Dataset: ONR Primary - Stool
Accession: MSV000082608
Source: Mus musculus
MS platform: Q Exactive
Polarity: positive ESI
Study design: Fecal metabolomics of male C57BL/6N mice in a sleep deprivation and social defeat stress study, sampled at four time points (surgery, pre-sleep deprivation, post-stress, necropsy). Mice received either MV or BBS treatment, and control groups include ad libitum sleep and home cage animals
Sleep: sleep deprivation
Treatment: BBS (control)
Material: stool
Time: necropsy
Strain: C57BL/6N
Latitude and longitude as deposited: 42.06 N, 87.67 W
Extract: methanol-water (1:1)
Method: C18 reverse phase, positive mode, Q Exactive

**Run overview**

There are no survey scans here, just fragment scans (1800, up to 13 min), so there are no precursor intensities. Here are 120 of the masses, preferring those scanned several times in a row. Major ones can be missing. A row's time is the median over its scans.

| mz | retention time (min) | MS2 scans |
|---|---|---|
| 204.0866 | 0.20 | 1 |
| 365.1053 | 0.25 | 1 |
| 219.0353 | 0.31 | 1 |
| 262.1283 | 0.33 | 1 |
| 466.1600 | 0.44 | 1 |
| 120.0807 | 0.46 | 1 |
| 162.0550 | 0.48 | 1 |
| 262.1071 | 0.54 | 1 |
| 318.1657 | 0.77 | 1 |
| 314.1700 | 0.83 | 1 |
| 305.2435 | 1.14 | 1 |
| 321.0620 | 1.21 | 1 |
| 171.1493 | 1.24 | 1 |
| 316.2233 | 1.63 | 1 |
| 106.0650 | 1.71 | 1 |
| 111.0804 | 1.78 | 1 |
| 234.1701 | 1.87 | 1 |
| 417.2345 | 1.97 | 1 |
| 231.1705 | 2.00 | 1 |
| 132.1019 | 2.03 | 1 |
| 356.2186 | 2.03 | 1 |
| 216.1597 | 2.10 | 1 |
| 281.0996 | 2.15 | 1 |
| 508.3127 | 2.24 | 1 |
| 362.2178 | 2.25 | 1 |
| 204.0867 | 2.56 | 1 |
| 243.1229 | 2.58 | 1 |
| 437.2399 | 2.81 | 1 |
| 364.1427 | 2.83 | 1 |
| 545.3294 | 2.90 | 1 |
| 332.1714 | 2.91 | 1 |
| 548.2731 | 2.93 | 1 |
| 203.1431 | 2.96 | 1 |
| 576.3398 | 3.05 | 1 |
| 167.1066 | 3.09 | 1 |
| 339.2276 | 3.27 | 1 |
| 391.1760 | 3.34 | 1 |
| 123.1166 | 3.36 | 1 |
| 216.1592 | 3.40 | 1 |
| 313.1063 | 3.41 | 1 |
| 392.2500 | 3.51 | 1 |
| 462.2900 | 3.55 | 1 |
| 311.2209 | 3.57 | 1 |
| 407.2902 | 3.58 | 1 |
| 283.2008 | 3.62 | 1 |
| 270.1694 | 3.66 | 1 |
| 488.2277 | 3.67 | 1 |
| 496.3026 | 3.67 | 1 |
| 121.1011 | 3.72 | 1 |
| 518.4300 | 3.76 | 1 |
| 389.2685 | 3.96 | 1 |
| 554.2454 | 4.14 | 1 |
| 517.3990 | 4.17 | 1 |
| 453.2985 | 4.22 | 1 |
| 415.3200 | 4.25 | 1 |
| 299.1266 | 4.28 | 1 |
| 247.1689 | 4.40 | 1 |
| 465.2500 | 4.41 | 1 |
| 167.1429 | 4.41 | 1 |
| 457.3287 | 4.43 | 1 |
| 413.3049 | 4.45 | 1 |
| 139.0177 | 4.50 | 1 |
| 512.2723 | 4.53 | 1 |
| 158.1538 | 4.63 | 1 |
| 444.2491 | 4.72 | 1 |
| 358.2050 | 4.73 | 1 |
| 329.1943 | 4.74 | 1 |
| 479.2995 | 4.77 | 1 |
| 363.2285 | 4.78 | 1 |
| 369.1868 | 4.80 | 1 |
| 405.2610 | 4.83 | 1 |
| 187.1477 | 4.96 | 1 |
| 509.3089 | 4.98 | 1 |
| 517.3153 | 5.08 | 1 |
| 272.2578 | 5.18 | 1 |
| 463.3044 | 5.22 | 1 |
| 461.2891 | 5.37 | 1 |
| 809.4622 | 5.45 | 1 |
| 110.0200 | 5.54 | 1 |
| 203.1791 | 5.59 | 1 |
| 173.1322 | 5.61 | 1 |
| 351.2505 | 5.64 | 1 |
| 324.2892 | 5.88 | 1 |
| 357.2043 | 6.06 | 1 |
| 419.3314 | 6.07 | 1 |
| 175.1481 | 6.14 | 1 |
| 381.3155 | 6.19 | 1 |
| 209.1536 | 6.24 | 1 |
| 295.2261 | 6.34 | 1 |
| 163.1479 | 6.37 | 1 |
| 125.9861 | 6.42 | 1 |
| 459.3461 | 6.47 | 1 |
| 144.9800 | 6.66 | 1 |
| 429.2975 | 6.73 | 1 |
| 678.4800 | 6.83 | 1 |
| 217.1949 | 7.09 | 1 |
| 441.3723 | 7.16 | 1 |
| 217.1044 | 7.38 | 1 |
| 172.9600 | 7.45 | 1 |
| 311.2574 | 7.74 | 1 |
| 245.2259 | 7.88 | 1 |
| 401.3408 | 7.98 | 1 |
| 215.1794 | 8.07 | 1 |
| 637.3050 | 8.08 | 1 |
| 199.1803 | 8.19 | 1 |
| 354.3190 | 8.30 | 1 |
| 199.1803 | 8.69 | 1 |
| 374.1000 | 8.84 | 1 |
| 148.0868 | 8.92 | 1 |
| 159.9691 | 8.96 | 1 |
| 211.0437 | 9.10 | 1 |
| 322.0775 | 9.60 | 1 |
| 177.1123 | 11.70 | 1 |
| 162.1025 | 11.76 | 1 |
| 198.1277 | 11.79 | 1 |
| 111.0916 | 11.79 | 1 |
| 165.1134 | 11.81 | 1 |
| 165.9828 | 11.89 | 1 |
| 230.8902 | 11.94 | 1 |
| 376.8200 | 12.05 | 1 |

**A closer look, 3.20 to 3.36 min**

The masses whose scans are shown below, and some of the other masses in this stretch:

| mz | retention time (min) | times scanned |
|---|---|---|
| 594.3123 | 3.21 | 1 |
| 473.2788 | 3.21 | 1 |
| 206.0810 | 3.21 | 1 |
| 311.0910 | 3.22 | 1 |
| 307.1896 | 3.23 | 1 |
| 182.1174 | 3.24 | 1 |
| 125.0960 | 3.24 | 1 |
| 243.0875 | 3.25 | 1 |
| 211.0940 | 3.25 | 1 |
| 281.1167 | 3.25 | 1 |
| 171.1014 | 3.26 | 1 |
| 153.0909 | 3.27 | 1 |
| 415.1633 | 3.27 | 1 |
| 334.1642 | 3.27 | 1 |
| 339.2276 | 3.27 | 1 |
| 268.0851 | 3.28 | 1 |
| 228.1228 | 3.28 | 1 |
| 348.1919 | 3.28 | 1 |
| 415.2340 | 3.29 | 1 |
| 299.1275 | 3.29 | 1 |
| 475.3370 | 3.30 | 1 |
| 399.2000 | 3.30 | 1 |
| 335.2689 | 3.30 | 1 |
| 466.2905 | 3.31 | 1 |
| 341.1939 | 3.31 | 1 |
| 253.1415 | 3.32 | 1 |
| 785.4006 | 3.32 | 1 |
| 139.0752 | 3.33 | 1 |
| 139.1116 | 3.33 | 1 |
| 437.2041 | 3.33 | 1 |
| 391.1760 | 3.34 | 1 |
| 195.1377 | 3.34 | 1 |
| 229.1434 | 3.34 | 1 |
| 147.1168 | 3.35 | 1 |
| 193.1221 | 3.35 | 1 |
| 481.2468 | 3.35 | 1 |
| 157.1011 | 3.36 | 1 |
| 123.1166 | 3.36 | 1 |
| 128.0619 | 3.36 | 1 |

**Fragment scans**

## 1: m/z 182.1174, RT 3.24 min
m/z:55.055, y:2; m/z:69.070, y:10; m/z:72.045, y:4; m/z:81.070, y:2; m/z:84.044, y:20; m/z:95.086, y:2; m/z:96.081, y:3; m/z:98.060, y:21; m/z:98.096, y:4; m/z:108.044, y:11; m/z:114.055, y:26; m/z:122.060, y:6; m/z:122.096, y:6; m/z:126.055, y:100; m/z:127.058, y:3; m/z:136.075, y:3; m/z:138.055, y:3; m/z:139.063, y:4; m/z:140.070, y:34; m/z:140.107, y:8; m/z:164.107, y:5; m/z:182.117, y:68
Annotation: Composition C10H16NO2+; not identified further.
Annotated peaks:
- 182.117: C10H16NO2+ (precursor)
- 164.107: C10H14NO+
- 140.107: C8H14NO+
- 140.070: C7H10NO2+
- 126.055: C6H8NO2+
- 122.096: C8H12N+
- 122.060: C7H8NO+
- 114.055: C5H8NO2+
- 108.044: C6H6NO+
- 98.060: C5H8NO+
- 84.044: C4H6NO+
- 72.045: C3H6NO+
- 69.070: C5H9+

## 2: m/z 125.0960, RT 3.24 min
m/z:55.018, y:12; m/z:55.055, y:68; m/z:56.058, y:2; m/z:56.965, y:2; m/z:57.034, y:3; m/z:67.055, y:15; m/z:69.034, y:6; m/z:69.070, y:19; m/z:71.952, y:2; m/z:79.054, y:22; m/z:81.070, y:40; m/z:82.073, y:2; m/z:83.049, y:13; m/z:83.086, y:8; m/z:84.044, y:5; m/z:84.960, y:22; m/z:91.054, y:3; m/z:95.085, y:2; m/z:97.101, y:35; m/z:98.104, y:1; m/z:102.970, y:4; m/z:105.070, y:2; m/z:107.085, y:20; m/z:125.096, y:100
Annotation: Composition C8H13O+; not identified further.
Annotated peaks:
- 125.096: C8H13O+ (precursor)
- 107.085: C8H11+
- 97.101: C7H13+
- 91.054: C7H7+
- 83.086: C6H11+
- 83.049: C5H7O+
- 81.070: C6H9+
- 79.054: C6H7+
- 69.070: C5H9+
- 69.034: C4H5O+
- 67.055: C5H7+
- 55.055: C4H7+
- 55.018: C3H3O+

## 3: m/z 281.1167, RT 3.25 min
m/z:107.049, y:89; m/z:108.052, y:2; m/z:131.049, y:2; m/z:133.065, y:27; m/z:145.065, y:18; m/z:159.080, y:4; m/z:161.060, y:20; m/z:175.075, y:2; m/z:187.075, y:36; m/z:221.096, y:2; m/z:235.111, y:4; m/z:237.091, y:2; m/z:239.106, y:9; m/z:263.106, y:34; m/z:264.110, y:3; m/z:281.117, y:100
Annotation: Composition C18H17O3+; not identified further.
Annotated peaks:
- 281.117: C18H17O3+ (precursor)
- 263.106: C18H15O2+
- 239.106: C16H15O2+
- 187.075: C12H11O2+
- 161.060: C10H9O2+
- 159.080: C11H11O+
- 145.065: C10H9O+
- 133.065: C9H9O+
- 107.049: C7H7O+

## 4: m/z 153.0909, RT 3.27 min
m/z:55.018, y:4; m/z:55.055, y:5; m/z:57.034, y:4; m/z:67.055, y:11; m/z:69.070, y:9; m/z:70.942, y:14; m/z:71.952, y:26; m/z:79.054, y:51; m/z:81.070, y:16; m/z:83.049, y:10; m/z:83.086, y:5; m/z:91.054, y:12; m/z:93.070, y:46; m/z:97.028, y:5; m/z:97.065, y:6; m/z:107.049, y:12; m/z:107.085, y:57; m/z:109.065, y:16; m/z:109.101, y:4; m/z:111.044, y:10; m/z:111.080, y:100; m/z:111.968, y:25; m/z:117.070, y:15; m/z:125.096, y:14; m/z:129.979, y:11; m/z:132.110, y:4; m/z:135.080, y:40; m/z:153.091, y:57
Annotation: Composition C9H13O2+; not identified further.
Annotated peaks:
- 153.091: C9H13O2+ (precursor)
- 135.080: C9H11O+
- 125.096: C8H13O+
- 117.070: C9H9+
- 111.080: C7H11O+
- 111.044: C6H7O2+
- 109.101: C8H13+
- 109.065: C7H9O+
- 107.085: C8H11+
- 107.049: C7H7O+
- 97.065: C6H9O+
- 97.028: C5H5O2+
- 93.070: C7H9+
- 91.054: C7H7+
- 83.086: C6H11+
- 83.049: C5H7O+
- 81.070: C6H9+
- 79.054: C6H7+
- 69.070: C5H9+
- 67.055: C5H7+
- 57.034: C3H5O+
- 55.055: C4H7+

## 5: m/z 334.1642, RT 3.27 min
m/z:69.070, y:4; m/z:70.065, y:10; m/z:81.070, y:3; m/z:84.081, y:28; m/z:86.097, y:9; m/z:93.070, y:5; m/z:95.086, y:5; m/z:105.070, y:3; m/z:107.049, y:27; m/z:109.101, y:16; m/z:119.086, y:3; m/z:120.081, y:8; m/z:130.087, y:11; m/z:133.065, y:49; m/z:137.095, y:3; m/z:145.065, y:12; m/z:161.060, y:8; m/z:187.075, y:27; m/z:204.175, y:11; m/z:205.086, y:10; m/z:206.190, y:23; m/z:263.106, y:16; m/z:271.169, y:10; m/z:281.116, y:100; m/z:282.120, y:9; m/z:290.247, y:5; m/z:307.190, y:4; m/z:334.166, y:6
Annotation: Composition C18H24NO5+; not identified further.
Annotated peaks:
- 334.166: C18H24NO5+ (precursor)
- 281.116: C18H17O3+
- 263.106: C18H15O2+
- 205.086: C12H13O3+
- 204.175: C14H22N+
- 187.075: C12H11O2+
- 161.060: C10H9O2+
- 145.065: C10H9O+
- 133.065: C9H9O+
- 109.101: C8H13+
- 107.049: C7H7O+
- 95.086: C7H11+
- 93.070: C7H9+

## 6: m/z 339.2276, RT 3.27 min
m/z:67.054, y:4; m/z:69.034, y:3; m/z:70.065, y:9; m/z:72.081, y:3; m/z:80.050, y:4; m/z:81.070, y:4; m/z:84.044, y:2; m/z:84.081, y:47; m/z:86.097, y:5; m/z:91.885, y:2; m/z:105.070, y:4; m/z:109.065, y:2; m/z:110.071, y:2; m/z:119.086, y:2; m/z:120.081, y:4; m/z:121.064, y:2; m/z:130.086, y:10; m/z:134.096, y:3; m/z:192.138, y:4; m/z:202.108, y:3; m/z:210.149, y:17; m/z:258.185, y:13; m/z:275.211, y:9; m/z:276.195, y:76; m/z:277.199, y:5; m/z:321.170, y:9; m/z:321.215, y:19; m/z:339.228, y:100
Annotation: Tentative composition C18H31N2O4+.
Ranked candidates for C18H30N2O4 [M+H]+:
- 0.16 NC(CCCCn1cccc1CCCCCCCC(=O)O)C(=O)O (in silico)
- 0.84 not listed
Annotated peaks:
- 339.228: C18H31N2O4+ (precursor)
- 276.195: C17H26NO2+
- 275.211: C17H27N2O+
- 258.185: C17H24NO+
- 210.149: C12H20NO2+
- 202.108: C9H16NO4+
- 192.138: C12H18NO+
- 130.086: C6H12NO2+
- 120.081: C8H10N+
- 105.070: C8H9+
- 86.097: C5H12N+
- 84.081: C5H10N+
- 81.070: C6H9+
- 80.050: C5H6N+
- 72.081: C4H10N+
- 70.065: C4H8N+
- 67.054: C5H7+

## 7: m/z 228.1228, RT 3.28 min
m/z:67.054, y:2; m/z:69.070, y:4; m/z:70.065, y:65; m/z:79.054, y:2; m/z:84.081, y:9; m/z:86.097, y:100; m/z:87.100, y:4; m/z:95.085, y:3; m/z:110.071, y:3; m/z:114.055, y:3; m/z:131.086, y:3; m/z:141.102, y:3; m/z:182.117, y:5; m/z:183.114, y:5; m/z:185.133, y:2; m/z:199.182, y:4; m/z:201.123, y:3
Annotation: Composition C11H18NO4+; not identified further. This scan alone may not settle the call.
Ranked candidates for C11H19NO5 [M+H-H2O]+:
- 0.10 2-(4-carboxybutanoylamino)-4-methylpentanoic acid, CC(C)CC(NC(=O)CCCC(=O)O)C(=O)O
- 0.90 not listed
Annotated peaks:
- 182.117: C10H16NO2+
- 86.097: C5H12N+
- 84.081: C5H10N+
- 70.065: C4H8N+

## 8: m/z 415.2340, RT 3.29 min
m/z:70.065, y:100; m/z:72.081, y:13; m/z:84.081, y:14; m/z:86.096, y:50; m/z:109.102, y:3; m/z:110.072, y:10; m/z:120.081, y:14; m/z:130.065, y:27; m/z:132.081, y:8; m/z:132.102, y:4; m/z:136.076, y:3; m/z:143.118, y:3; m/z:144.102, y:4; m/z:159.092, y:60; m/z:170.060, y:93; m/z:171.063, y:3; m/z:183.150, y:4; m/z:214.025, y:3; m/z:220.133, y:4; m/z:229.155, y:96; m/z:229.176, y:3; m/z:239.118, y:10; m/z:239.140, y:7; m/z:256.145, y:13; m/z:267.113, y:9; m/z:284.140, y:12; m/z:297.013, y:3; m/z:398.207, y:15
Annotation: C22H31N4O4+; most likely C22H30N4O4 as [M+H]+. No structure assigned.
Ranked candidates for C22H30N4O4 [M+H]+:
- 0.49 CCC(C)C(NC(=O)C1CCCN1C(=O)C(N)Cc1c[nH]c2ccccc12)C(=O)O
- 0.05 CC(C)CC(NC(=O)C1CCCN1C(=O)C(N)Cc1c[nH]c2ccccc12)C(=O)O
- 0.46 not listed
Annotated peaks:
- 398.207: C22H28N3O4+
- 284.140: C16H18N3O2+
- 267.113: C16H15N2O2+
- 256.145: C15H18N3O+
- 239.140: C12H19N2O3+
- 239.118: C15H15N2O+
- 229.155: C11H21N2O3+
- 183.150: C10H19N2O+
- 170.060: C11H8NO+
- 159.092: C10H11N2+
- 132.102: C6H14NO2+
- 132.081: C9H10N+
- 130.065: C9H8N+
- 120.081: C8H10N+
- 110.072: C5H8N3+
- 86.096: C5H12N+
- 84.081: C5H10N+
- 72.081: C4H10N+
- 70.065: C4H8N+

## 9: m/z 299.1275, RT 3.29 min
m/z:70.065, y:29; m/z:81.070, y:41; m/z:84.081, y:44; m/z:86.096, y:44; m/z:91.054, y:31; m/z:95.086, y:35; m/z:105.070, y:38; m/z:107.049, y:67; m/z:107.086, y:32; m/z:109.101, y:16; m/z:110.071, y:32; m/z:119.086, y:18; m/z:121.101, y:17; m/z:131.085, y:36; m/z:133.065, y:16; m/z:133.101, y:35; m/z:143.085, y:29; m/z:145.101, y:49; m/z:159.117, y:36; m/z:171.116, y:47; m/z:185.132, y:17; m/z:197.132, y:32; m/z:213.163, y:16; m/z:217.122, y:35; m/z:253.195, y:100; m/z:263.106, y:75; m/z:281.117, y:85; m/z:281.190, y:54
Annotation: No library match. No formula scored well. Losses from the precursor: H2O to 281.117, 2 H2O to 263.106. Small ions: 171.116 C13H15+, 159.117 C12H15+, 145.101 C11H13+, 143.085 C11H11+, 133.101 C10H13+, 131.085 C10H11+, 121.101 C9H13+, 119.086 C9H11+, 109.101 C8H13+, 107.086 C8H11+, 107.049 C7H7O+, 105.070 C8H9+, 95.086 C7H11+, 91.054 C7H7+, 86.096 C5H12N+, 84.081 C5H10N+, 81.070 C6H9+, 70.065 C4H8N+.

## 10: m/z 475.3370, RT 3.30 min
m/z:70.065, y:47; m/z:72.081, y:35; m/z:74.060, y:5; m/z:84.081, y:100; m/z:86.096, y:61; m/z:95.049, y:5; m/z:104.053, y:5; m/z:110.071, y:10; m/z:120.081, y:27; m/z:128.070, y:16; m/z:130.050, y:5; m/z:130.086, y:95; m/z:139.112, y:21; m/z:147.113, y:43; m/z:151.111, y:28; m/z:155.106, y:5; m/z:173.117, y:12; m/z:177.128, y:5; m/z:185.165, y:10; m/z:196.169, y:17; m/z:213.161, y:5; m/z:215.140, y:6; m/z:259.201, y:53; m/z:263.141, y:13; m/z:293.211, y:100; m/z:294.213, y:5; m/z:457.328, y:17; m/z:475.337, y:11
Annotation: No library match. Tentative formulas, best first: C24H47N2O7+ 0.62. If right, neutral C24H46N2O7, [M+H]+. If C24H47N2O7+: assigned product ions: 457.328 C24H45N2O6+, 259.201 C13H27N2O3+, 215.140 C10H19N2O3+, 213.161 C11H21N2O2+, 196.169 C12H22NO+, 185.165 C10H21N2O+, 173.117 C9H17O3+, 155.106 C9H15O2+, 151.111 C10H15O+, 147.113 C6H15N2O2+, 139.112 C9H15O+, 130.086 C6H12NO2+, 130.050 C5H8NO3+, 128.070 C6H10NO2+, 120.081 C8H10N+, 95.049 C6H7O+, 86.096 C5H12N+, 84.081 C5H10N+, 74.060 C3H8NO+, 72.081 C4H10N+, 70.065 C4H8N+. Losses from the precursor: H2O to 457.328.

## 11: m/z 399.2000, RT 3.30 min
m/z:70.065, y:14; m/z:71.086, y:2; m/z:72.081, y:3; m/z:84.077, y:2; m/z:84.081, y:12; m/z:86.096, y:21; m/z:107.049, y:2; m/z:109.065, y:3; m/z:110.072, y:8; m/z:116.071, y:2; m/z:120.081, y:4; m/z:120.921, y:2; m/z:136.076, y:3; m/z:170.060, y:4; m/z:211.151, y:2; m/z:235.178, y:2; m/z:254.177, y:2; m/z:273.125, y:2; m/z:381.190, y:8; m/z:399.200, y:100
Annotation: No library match. Tentative formulas, best first: C19H28N4NaO4+ 0.12. Losses from the precursor: H2O to 381.190. Small ions: 136.076 C8H10NO+, 120.081 C8H10N+, 116.071 C5H10NO2+, 109.065 C7H9O+, 107.049 C7H7O+, 86.096 C5H12N+, 84.081 C5H10N+, 72.081 C4H10N+, 70.065 C4H8N+.

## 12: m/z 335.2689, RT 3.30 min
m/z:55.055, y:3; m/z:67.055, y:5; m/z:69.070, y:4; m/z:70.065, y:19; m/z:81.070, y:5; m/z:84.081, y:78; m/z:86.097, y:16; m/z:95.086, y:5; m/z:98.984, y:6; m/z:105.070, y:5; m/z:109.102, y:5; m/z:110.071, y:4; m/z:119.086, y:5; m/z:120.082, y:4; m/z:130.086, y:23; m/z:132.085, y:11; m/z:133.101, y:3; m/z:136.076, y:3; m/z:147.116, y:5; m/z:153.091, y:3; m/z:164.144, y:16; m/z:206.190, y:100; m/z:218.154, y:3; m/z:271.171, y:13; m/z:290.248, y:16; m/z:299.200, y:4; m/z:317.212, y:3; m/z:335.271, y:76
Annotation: Composition C20H35N2O2+; not identified further.
Annotated peaks:
- 335.271: C20H35N2O2+ (precursor)
- 290.248: C19H32NO+
- 206.190: C14H24N+
- 164.144: C11H18N+
- 147.116: C11H15+
- 130.086: C6H12NO2+
- 120.082: C8H10N+
- 119.086: C9H11+
- 109.102: C8H13+
- 105.070: C8H9+
- 95.086: C7H11+
- 86.097: C5H12N+
- 84.081: C5H10N+
- 81.070: C6H9+
- 70.065: C4H8N+
- 67.055: C5H7+

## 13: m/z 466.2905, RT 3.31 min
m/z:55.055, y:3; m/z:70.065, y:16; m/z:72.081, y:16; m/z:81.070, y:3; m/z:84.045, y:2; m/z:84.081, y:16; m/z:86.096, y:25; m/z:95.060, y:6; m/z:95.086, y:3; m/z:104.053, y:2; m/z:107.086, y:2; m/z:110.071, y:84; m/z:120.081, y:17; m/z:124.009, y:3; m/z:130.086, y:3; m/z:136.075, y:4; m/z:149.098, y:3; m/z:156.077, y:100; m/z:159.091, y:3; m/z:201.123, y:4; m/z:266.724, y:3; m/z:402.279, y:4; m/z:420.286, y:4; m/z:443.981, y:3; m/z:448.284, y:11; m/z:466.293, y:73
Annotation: Tentative composition C24H40N3O6+.
Annotated peaks:
- 466.293: C24H40N3O6+ (precursor)
- 201.123: C9H17N2O3+
- 156.077: C6H10N3O2+
- 120.081: C8H10N+
- 110.071: C5H8N3+
- 95.060: C5H7N2+
- 86.096: C5H12N+
- 84.081: C5H10N+
- 72.081: C4H10N+
- 70.065: C4H8N+

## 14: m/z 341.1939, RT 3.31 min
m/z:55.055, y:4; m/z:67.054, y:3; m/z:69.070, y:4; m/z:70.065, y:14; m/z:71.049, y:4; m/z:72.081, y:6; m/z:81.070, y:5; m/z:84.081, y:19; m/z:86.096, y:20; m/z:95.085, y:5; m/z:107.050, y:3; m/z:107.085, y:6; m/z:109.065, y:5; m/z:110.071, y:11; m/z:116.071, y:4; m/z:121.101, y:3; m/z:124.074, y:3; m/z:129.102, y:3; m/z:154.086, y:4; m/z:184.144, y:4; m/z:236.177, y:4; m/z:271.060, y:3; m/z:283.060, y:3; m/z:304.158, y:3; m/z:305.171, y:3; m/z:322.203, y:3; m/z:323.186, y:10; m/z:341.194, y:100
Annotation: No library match. No formula scored well. Small ions: 121.101 C9H13+, 116.071 C5H10NO2+, 110.071 C5H8N3+, 107.085 C8H11+, 107.050 C7H7O+, 95.085 C7H11+, 86.096 C5H12N+, 84.081 C5H10N+, 81.070 C6H9+, 72.081 C4H10N+, 71.049 C4H7O+, 70.065 C4H8N+, 69.070 C5H9+, 67.054 C5H7+, 55.055 C4H7+.

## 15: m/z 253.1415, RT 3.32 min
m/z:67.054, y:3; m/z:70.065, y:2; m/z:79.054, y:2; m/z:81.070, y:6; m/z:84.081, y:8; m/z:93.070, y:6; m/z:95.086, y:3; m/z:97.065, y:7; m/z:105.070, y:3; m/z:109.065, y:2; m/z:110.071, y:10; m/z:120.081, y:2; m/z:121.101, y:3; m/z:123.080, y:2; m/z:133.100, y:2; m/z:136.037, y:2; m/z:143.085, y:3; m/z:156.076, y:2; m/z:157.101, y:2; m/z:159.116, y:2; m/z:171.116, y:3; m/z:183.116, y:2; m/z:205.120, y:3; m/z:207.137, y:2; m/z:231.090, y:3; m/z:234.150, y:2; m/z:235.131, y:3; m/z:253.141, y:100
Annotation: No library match. Tentative formulas, best first: C10H17N6O2+ 0.38. Losses from the precursor: H2O to 235.131, CH2O2 to 207.137, C5H8O4 to 121.101. Small ions: 159.116 C12H15+, 156.076 C6H10N3O2+, 133.100 C10H13+, 121.101 C9H13+, 120.081 C8H10N+, 110.071 C5H8N3+, 109.065 C7H9O+, 105.070 C8H9+, 97.065 C6H9O+, 95.086 C7H11+, 93.070 C7H9+, 84.081 C5H10N+, 81.070 C6H9+, 70.065 C4H8N+, 67.054 C5H7+.

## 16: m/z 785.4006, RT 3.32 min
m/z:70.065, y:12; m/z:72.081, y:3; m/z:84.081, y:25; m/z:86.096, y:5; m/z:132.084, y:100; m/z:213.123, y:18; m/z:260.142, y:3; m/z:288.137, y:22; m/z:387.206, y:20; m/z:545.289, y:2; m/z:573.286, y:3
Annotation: C38H57N8O8S+; most likely C38H56N8O8S as [M+H]+. No structure assigned.
Ranked candidates for C38H56N8O8S [M+H]+:
- 0.10 CSCCC(C(=O)NC(CCC(N)=O)C(=O)NC(C(=O)NC(Cc1c[nH]c2ccccc12)C(=O)N1CCCC1C(=O)N1CCCC1C(=O)O)C(C)C)N(C)C (in silico)
- 0.90 not listed
Annotated peaks:
- 132.084: C6H14NS+
- 86.096: C5H12N+
- 84.081: C5H10N+
- 70.065: C4H8N+

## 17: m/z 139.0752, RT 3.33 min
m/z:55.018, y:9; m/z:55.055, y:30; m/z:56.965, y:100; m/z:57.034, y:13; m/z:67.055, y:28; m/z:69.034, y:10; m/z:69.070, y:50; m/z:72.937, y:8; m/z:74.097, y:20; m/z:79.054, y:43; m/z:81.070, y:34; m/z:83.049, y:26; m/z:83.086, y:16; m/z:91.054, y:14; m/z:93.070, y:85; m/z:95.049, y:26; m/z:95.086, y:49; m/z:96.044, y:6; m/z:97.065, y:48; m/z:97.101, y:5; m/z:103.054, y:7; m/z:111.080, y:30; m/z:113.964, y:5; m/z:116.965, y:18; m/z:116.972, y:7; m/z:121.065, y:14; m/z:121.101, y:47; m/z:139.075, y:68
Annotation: Composition C8H11O2+; not identified further.
Annotated peaks:
- 139.075: C8H11O2+ (precursor)
- 121.065: C8H9O+
- 111.080: C7H11O+
- 103.054: C8H7+
- 97.065: C6H9O+
- 95.086: C7H11+
- 95.049: C6H7O+
- 93.070: C7H9+
- 91.054: C7H7+
- 83.086: C6H11+
- 83.049: C5H7O+
- 81.070: C6H9+
- 79.054: C6H7+
- 69.070: C5H9+
- 69.034: C4H5O+
- 67.055: C5H7+
- 57.034: C3H5O+
- 55.055: C4H7+
- 55.018: C3H3O+

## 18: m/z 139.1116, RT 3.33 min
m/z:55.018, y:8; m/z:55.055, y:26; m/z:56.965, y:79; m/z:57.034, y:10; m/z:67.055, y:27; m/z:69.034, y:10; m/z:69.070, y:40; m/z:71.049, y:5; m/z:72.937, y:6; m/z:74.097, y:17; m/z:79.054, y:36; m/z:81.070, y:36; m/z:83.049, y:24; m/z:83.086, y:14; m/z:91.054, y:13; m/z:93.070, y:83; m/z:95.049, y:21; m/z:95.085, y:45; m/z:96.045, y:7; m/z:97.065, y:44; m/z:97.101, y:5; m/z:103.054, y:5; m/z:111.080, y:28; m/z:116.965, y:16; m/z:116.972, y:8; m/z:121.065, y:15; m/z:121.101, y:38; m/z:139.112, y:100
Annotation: Composition C9H15O+; not identified further.
Ranked candidates:
- 0.06 Trans,cis-2,6-Nonadienal, CCC=CCCC=CC=O as [M+H]+
- 0.05 4-Hydroxynonenal, CCCCCC(O)C=CC=O as [M+H-H2O]+
- 0.03 2-prop-2-enylcyclohexan-1-one, C=CCC1CCCCC1=O as [M+H]+
- 0.86 not listed
Annotated peaks:
- 139.112: C9H15O+ (precursor)
- 121.101: C9H13+
- 111.080: C7H11O+
- 97.101: C7H13+
- 97.065: C6H9O+
- 95.085: C7H11+
- 95.049: C6H7O+
- 93.070: C7H9+
- 91.054: C7H7+
- 83.086: C6H11+
- 83.049: C5H7O+
- 81.070: C6H9+
- 79.054: C6H7+
- 71.049: C4H7O+
- 69.070: C5H9+
- 69.034: C4H5O+
- 67.055: C5H7+
- 57.034: C3H5O+
- 55.055: C4H7+
- 55.018: C3H3O+

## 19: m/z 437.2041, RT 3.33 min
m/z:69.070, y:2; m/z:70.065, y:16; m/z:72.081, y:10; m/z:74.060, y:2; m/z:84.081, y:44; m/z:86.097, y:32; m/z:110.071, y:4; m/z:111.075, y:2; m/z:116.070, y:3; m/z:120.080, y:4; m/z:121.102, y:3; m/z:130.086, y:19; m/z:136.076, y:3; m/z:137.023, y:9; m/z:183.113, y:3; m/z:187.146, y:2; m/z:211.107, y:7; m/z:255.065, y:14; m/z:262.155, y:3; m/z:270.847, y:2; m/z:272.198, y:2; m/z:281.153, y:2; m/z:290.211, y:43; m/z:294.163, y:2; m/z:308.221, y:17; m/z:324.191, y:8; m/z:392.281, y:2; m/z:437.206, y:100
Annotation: C23H30N2NaO5+; most likely C23H30N2O5 as [M+Na]+. No structure assigned. Class: Phenols. This ion alone may not settle the call.
Annotated peaks:
- 437.206: C23H30N2NaO5+ (precursor)
- 290.211: C18H28NO2+
- 281.153: C19H21O2+
- 262.155: C17H21NNa+
- 255.065: C15H11O4+
- 211.107: C10H15N2O3+
- 183.113: C9H15N2O2+
- 137.023: C7H5O3+
- 136.076: C8H10NO+
- 130.086: C6H12NO2+
- 121.102: C9H13+
- 120.080: C8H10N+
- 116.070: C5H10NO2+
- 86.097: C5H12N+
- 84.081: C5H10N+
- 74.060: C3H8NO+
- 72.081: C4H10N+
- 70.065: C4H8N+
- 69.070: C5H9+

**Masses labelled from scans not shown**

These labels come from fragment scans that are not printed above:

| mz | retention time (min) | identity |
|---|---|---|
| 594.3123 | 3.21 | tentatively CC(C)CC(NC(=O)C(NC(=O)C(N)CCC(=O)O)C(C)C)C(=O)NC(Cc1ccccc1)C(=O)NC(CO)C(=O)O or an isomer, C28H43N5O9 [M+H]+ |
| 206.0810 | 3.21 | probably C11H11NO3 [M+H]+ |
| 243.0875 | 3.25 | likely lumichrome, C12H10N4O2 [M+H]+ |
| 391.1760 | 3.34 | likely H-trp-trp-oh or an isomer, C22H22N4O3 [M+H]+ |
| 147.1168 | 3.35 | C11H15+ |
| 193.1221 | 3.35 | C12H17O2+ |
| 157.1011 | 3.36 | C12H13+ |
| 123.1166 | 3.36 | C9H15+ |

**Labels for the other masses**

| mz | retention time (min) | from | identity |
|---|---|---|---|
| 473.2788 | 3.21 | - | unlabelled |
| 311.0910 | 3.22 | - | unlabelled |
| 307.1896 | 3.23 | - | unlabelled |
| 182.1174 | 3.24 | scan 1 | C10H16NO2+ |
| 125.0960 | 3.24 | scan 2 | C8H13O+ |
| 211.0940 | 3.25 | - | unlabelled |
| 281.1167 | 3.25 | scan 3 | C18H17O3+ |
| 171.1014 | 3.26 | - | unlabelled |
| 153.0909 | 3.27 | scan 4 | C9H13O2+ |
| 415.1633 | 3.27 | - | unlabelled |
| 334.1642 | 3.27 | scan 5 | C18H24NO5+ |
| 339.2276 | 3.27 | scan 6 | tentatively C18H31N2O4+ |
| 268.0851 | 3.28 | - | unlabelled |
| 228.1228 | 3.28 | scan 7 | probably C11H18NO4+ |
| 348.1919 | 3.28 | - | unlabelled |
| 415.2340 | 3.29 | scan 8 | probably C22H30N4O4 [M+H]+ |
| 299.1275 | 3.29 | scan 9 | unlabelled |
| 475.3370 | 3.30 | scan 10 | unlabelled |
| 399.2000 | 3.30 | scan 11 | unlabelled |
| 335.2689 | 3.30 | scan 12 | C20H35N2O2+ |
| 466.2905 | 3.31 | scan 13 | tentatively C24H40N3O6+ |
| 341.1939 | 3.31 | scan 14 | unlabelled |
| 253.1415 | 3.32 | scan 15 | unlabelled |
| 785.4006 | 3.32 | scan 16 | probably C38H56N8O8S [M+H]+ |
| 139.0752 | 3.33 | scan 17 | C8H11O2+ |
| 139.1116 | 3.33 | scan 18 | C9H15O+ |
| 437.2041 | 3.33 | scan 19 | probably C23H30N2O5 [M+Na]+ |
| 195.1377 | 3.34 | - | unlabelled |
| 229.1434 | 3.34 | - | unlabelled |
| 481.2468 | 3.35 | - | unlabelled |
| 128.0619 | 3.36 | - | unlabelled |